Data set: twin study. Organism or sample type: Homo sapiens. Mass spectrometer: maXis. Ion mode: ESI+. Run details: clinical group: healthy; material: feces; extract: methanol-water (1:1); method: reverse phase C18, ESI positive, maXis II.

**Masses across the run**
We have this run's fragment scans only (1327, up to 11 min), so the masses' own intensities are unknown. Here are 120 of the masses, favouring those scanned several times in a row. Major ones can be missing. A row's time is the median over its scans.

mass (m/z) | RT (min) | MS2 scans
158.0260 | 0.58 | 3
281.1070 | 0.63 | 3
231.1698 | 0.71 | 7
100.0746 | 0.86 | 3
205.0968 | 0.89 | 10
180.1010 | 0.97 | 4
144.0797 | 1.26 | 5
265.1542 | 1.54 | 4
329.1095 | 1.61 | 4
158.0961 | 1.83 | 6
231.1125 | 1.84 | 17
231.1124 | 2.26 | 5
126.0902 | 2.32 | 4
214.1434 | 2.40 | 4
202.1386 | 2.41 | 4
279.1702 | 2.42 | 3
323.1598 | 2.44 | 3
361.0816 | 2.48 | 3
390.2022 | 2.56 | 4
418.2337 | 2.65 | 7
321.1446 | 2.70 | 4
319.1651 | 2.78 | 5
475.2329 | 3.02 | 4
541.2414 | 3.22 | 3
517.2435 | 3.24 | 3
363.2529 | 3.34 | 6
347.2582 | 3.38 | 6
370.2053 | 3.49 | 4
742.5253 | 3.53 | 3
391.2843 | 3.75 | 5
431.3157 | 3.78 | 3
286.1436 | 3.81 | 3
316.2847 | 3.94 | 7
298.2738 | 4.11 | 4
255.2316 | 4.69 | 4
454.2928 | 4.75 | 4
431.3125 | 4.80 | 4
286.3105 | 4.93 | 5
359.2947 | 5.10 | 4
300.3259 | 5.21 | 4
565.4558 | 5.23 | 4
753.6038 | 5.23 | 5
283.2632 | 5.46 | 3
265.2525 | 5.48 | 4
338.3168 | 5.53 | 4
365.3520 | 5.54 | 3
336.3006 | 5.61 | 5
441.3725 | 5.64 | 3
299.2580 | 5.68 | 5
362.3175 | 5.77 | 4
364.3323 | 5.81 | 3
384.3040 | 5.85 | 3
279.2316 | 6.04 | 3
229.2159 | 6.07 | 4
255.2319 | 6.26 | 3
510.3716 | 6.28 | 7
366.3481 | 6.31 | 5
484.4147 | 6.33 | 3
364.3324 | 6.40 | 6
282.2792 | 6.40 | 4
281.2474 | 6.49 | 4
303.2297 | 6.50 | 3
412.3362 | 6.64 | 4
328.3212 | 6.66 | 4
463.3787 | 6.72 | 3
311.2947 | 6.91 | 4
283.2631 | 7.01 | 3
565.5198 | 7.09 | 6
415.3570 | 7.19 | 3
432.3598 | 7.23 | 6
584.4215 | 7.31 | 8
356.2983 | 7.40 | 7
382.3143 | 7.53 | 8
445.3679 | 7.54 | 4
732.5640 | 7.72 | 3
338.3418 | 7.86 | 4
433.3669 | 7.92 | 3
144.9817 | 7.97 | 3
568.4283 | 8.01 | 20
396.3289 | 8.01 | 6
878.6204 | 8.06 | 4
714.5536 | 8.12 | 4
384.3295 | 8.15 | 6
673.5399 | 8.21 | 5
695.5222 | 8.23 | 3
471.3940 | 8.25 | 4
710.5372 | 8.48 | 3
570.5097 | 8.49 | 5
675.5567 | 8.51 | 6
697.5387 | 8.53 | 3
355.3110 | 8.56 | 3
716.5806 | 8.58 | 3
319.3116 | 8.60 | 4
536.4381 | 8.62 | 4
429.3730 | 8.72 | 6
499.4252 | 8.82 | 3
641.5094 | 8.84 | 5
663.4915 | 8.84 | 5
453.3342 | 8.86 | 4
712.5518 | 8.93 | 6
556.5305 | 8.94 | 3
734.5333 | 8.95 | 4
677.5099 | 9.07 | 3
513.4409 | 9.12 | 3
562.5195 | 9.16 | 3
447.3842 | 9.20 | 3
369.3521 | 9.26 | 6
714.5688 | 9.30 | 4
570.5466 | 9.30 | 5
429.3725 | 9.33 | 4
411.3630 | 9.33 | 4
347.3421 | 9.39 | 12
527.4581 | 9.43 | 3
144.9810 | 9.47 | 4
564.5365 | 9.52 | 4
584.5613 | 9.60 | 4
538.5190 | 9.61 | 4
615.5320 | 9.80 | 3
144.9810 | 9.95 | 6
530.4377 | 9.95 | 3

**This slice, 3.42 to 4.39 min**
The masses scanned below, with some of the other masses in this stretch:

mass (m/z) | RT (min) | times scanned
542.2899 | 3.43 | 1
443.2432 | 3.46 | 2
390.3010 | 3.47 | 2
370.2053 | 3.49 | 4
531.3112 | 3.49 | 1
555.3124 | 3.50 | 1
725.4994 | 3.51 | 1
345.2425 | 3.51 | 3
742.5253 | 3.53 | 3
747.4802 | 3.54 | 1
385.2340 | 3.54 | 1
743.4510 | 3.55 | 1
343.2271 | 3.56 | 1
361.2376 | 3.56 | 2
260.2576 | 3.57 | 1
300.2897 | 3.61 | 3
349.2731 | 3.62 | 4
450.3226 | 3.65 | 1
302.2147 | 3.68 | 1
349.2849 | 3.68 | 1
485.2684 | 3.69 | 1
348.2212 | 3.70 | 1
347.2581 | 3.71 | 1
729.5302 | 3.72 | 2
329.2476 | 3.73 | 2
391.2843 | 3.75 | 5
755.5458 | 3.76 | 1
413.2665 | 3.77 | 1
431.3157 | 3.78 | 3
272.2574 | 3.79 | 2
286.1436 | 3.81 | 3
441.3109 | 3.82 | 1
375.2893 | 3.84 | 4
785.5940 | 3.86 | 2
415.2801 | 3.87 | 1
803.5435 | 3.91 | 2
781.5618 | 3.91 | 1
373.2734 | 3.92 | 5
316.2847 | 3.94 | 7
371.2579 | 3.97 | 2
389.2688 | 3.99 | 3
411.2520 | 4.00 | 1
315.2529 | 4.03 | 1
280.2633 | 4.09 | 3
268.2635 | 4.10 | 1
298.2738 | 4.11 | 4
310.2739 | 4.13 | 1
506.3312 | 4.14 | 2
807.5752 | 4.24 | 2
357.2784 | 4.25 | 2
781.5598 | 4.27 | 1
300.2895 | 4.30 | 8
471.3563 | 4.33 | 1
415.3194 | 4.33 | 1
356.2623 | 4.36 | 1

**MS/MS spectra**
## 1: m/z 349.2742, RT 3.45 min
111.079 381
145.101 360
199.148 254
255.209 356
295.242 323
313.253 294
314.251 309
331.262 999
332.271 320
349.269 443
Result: Ion formula C22H37O3+; adduct and structure open.

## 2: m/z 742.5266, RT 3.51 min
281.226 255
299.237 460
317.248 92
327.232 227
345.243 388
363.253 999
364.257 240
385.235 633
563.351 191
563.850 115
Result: Ion formula probably C44H72NO8+. This ion alone may not settle the call. (p = 0.71).
Peak assignments: m/z 281.226 C21H29+ | m/z 327.232 C22H31O2+ | m/z 345.243 C25H31N+• | m/z 363.253 C25H33NO+• | m/z 385.235 C24H33O4+

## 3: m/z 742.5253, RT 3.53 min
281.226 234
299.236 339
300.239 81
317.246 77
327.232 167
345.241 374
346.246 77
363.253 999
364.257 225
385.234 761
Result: Ion formula probably C44H72NO8+. This ion alone may not settle the call. (p = 0.75).
Peak assignments: m/z 281.226 C21H29+ | m/z 299.236 C21H31O+ | m/z 317.246 C21H33O2+ | m/z 345.241 C22H33O3+ | m/z 363.253 C22H35O4+ | m/z 385.234 C24H33O4+

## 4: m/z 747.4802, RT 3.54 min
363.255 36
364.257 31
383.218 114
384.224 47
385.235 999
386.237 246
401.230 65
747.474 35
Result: Ion formula probably C44H68NaO8+. (p = 0.76).
Peak assignments: m/z 385.235 C24H33O4+ | m/z 401.230 C24H33O5+ | m/z 747.474 precursor

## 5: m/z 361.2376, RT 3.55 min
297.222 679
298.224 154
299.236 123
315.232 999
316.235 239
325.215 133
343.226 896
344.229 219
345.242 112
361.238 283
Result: Ion formula C22H33O4+; adduct and structure open. A better scan would help confirm this.

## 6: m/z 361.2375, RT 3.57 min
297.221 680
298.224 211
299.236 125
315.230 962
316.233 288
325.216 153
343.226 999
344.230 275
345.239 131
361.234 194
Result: C22H33O4+; most likely C22H32O4 as [M+H]+. No structure assigned. (p = 0.95).
Possible structures for C22H32O4 [M+H]+ (probability): 0.10 CC(C(=O)O)C1CCC2C3CCC4CC5CCC4(C)C3(O5)C(=O)CC12C | 0.03 CC(=O)C1(O)CCC2C3CC=C4CC(OC=O)CCC4(C)C3CCC21C | 0.03 CC(=O)C1(C(=O)O)CCC2C3CC=C4CC(O)CCC4(C)C3CCC21C | 0.84 other
Peak assignments: m/z 297.221 C21H29O+ | m/z 299.236 C21H31O+ | m/z 315.230 C21H31O2+ | m/z 325.216 C22H29O2+ | m/z 343.226 C22H31O3+ | m/z 361.234 precursor

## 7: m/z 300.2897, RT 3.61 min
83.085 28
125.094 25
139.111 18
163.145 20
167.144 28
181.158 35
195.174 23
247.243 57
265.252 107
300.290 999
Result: Ion formula C18H38NO2+; adduct and structure open. A better scan would help confirm this.

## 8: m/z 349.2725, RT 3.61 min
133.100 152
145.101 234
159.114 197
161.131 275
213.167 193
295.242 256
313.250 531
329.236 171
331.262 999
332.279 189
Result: Mass differences fit 2 H2O to 313.250. Tentative formulas, best first: C22H37O3+, score 0.91. Assuming C22H37O3+: assigned ions: 331.262 C22H35O2+, 313.250 C22H33O+, 161.131 C12H17+, 145.101 C11H13+, 133.100 C10H13+. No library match.

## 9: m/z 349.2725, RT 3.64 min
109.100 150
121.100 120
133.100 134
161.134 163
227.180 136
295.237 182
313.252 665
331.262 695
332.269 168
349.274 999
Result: Tentative formulas, best first: C22H37O3+, score 0.90. Assuming C22H37O3+: fragments: 331.262 C22H35O2+, 313.252 C22H33O+, 133.100 C10H13+, 121.100 C9H13+, 109.100 C8H13+. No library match.

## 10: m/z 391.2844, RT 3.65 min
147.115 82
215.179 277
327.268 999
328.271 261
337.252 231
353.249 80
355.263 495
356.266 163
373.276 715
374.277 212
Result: Ion formula C24H39O4+; adduct and structure open. A better scan would help confirm this.

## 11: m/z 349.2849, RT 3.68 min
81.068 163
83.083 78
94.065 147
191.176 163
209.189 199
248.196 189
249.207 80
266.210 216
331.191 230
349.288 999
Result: Fragments with one fitting formula: 94.065 C6H8N+. Formula: undetermined. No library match.

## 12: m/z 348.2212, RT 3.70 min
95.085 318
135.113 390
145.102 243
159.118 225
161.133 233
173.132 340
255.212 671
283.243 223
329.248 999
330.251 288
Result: Ion formula C17H34NO4S+; adduct and structure open. A better scan would help confirm this. Some main peaks are unassigned, so the spectrum may be mixed.

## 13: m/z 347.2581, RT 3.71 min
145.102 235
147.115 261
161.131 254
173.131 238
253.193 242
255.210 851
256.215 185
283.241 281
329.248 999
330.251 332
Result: Ion formula C22H35O3+; adduct and structure open. (p = 1.00). Class: Steroids and steroid derivatives.
Peak assignments: m/z 147.115 C11H15+ | m/z 161.131 C12H17+ | m/z 173.131 C13H17+ | m/z 253.193 C19H25+ | m/z 255.210 C19H27+ | m/z 283.241 C21H31+

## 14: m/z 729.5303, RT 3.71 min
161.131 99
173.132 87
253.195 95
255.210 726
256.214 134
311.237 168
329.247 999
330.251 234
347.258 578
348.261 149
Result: Ion formula probably C44H73O8+.

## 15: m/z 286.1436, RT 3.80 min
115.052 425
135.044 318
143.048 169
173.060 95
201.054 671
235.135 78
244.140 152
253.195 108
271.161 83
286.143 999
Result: Ion formula C17H20NO3+; adduct and structure open. (p = 1.00). Class: Benzodioxoles.
Peak assignments: m/z 135.044 C8H7O2+ | m/z 143.048 C10H7O+ | m/z 201.054 C12H9O3+ | m/z 286.143 precursor

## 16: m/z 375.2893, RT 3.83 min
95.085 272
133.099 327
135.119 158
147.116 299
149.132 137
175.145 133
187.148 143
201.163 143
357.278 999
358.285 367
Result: Ion formula C24H39O3+; adduct and structure open. (p = 1.00). Class: Steroids and steroid derivatives.
Peak assignments: m/z 95.085 C7H11+ | m/z 147.116 C11H15+ | m/z 149.132 C11H17+ | m/z 187.148 C14H19+ | m/z 201.163 C15H21+ | m/z 357.278 C24H37O2+ | m/z 358.285 C24H38O2+•

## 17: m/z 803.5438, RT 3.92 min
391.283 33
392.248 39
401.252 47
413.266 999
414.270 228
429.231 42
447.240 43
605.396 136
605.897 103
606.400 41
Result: Ion formula C48H76NaO8+; adduct and structure open. (p = 1.00). Class: Steroids and steroid derivatives.
Peak assignments: m/z 401.252 C21H37O7+ | m/z 413.266 C26H37O4+ | m/z 605.396 C33H58NaO8+

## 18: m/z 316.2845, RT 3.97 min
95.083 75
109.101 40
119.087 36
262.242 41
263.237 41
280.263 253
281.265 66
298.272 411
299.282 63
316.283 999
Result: Ion formula C18H38NO3+; adduct and structure open. (p = 0.97).
Peak assignments: m/z 109.101 C8H13+ | m/z 263.237 C18H31O+ | m/z 280.263 C18H34NO+ | m/z 298.272 C18H36NO2+ | m/z 316.283 precursor

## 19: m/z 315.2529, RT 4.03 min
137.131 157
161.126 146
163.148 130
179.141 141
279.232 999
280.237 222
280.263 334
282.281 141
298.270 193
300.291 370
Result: Ion formula probably C18H35O4+. Some main peaks are unassigned, so the spectrum may be mixed.

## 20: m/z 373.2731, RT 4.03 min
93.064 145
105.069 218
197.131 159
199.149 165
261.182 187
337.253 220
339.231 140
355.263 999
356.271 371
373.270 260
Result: Ion formula C24H37O3+; adduct and structure open.

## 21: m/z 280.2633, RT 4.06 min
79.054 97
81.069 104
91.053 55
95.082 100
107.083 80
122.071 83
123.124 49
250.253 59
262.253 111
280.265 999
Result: Fragments with one fitting formula: 79.054 C6H7+. Formula: undetermined. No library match.

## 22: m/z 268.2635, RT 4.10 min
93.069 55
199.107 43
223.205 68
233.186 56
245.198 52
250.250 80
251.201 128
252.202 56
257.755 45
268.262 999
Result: Ion formula probably C17H34NO+.

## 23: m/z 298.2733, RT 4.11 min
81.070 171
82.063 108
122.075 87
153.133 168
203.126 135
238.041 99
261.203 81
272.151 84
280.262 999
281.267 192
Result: Ion formula C18H36NO2+; adduct and structure open. (p = 0.99).
Peak assignments: m/z 81.070 C6H9+ | m/z 280.262 C18H34NO+

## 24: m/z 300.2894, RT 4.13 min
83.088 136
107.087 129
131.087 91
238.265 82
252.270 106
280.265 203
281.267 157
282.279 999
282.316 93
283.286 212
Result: Ion formula C18H38NO2+; adduct and structure open. (p = 1.00).
Peak assignments: m/z 282.279 C18H36NO+

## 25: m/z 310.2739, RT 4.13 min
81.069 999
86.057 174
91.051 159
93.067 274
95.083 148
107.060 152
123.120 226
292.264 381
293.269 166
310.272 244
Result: Ion formula C19H36NO2+; adduct and structure open.

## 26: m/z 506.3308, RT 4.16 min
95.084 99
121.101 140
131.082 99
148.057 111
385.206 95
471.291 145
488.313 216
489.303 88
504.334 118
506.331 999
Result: Mass differences fit NH3 to 489.303, H2O + NH3 to 471.291. Formula: undetermined. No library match.

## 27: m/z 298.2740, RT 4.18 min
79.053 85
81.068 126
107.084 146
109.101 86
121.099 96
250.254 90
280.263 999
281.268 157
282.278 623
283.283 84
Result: C18H36NO2+; most likely C18H35NO2 as [M+H]+. No structure assigned.

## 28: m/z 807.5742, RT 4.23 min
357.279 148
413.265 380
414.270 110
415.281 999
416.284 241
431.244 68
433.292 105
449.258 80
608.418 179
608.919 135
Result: Ion formula C48H80NaO8+; adduct and structure open. A better scan would help confirm this. (p = 0.95).
Peak assignments: m/z 433.292 C26H41O5+

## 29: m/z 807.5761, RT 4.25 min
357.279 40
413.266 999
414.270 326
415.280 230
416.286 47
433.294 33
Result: Ion formula C48H80NaO8+; adduct and structure open. (p = 0.96). Class: Steroids and steroid derivatives.
Possible structures for C24H40O4 [2M+Na]+ (probability): 0.12 ChenoDeoxyCholic acid, CC(CCC(=O)O)C1CCC2C3C(O)CC4CC(O)CCC4(C)C3CCC12C | 0.09 Hyodeoxycholic acid, CC(CCC(=O)O)C1CCC2C3CC(O)C4CC(O)CCC4(C)C3CCC12C | 0.07 CC(CCC(=O)O)C1CCC2C3CCC4CC(O)CCC4(C)C3C(O)CC12C | 0.03 Isodeoxycholic acid, CC(CCC(=O)O)C1CCC2C3C(O)CC4CCCCC4(C)C3CC(O)C12C | 0.69 other
Peak assignments: m/z 413.266 C26H37O4+

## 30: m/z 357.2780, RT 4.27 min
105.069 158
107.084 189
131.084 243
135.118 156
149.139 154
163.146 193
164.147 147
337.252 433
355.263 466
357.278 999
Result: Ion formula probably C24H37O2+.

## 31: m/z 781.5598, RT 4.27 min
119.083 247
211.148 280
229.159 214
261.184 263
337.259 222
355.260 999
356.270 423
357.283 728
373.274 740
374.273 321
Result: Ion formula probably C48H77O8+.

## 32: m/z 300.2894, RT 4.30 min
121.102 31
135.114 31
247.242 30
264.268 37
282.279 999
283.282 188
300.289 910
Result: C18H38NO2+; most likely C18H37NO2 as [M+H]+. No structure assigned. (p = 0.91).
Peak assignments: m/z 282.279 C18H36NO+ | m/z 300.289 precursor

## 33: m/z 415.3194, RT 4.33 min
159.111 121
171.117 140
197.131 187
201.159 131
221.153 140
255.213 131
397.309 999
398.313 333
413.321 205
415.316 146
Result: Ion formula C27H43O3+; adduct and structure open. (p = 0.98). Class: Steroids and steroid derivatives.
Peak assignments: m/z 171.117 C13H15+ | m/z 197.131 C15H17+ | m/z 221.153 C14H21O2+ | m/z 397.309 C27H41O2+ | m/z 415.316 precursor

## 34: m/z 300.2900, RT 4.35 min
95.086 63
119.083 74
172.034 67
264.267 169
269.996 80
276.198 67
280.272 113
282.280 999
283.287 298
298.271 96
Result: Ion formula C18H38NO2+; adduct and structure open.

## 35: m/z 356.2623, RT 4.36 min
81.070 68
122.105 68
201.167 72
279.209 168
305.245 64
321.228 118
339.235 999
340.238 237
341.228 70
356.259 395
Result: Ion formula probably C20H38NO2S+. A better scan would help confirm this.

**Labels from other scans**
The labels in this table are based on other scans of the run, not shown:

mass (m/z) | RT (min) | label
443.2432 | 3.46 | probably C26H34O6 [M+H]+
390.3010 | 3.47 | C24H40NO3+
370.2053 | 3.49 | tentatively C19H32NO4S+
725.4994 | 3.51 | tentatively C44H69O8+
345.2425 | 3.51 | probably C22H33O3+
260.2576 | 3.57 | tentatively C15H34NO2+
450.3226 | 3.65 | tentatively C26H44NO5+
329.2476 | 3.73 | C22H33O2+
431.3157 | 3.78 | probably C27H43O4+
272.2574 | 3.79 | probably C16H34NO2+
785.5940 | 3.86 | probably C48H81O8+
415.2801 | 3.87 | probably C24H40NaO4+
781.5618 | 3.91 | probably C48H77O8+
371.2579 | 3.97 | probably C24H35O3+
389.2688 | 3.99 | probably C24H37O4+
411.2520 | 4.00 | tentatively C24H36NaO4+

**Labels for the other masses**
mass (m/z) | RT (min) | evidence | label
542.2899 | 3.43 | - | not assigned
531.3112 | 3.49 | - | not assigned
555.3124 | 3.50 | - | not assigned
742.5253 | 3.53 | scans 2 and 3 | tentatively C44H72NO8+
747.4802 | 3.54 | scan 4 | tentatively C44H68NaO8+
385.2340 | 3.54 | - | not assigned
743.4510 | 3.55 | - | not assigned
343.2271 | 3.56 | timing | probably [M+H-H2O]+ of the molecule that gives 361.2376 (C22H32O4)
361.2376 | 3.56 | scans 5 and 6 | probably C22H32O4 [M+H]+
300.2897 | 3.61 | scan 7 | probably C18H38NO2+
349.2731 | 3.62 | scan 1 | probably C22H37O3+
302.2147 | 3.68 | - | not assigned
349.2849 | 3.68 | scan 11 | not assigned
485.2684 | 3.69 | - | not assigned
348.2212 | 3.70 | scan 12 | probably C17H34NO4S+ (the spectrum may be mixed)
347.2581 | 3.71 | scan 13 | C22H35O3+
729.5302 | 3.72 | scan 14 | tentatively C44H73O8+
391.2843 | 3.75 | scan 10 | probably C24H39O4+
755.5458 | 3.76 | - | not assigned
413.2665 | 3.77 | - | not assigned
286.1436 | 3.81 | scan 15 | C17H20NO3+
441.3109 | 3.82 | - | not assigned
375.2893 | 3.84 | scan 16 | C24H39O3+
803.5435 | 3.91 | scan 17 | C48H76NaO8+
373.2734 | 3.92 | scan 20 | probably C24H37O3+
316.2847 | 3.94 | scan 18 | C18H38NO3+
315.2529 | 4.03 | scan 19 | tentatively C18H35O4+ (the spectrum may be mixed)
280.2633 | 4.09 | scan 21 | not assigned
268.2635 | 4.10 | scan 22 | tentatively C17H34NO+
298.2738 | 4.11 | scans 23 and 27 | probably C18H35NO2 [M+H]+
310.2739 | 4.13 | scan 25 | probably C19H36NO2+
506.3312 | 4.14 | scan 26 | not assigned
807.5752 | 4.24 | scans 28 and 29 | probably C48H80NaO8+
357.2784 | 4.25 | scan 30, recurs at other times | tentatively C24H37O2+ (perhaps background, or a peak's tail)
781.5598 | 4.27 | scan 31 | tentatively C48H77O8+
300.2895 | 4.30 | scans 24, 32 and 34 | probably C18H37NO2 [M+H]+
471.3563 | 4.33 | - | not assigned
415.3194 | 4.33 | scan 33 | C27H43O3+
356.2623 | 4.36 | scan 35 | tentatively C20H38NO2S+

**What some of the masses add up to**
- At 3.56 min, 2 masses probably come from one molecule, C22H32O4: 361.2376 [M+H]+ and 343.2271 [M+H-H2O]+.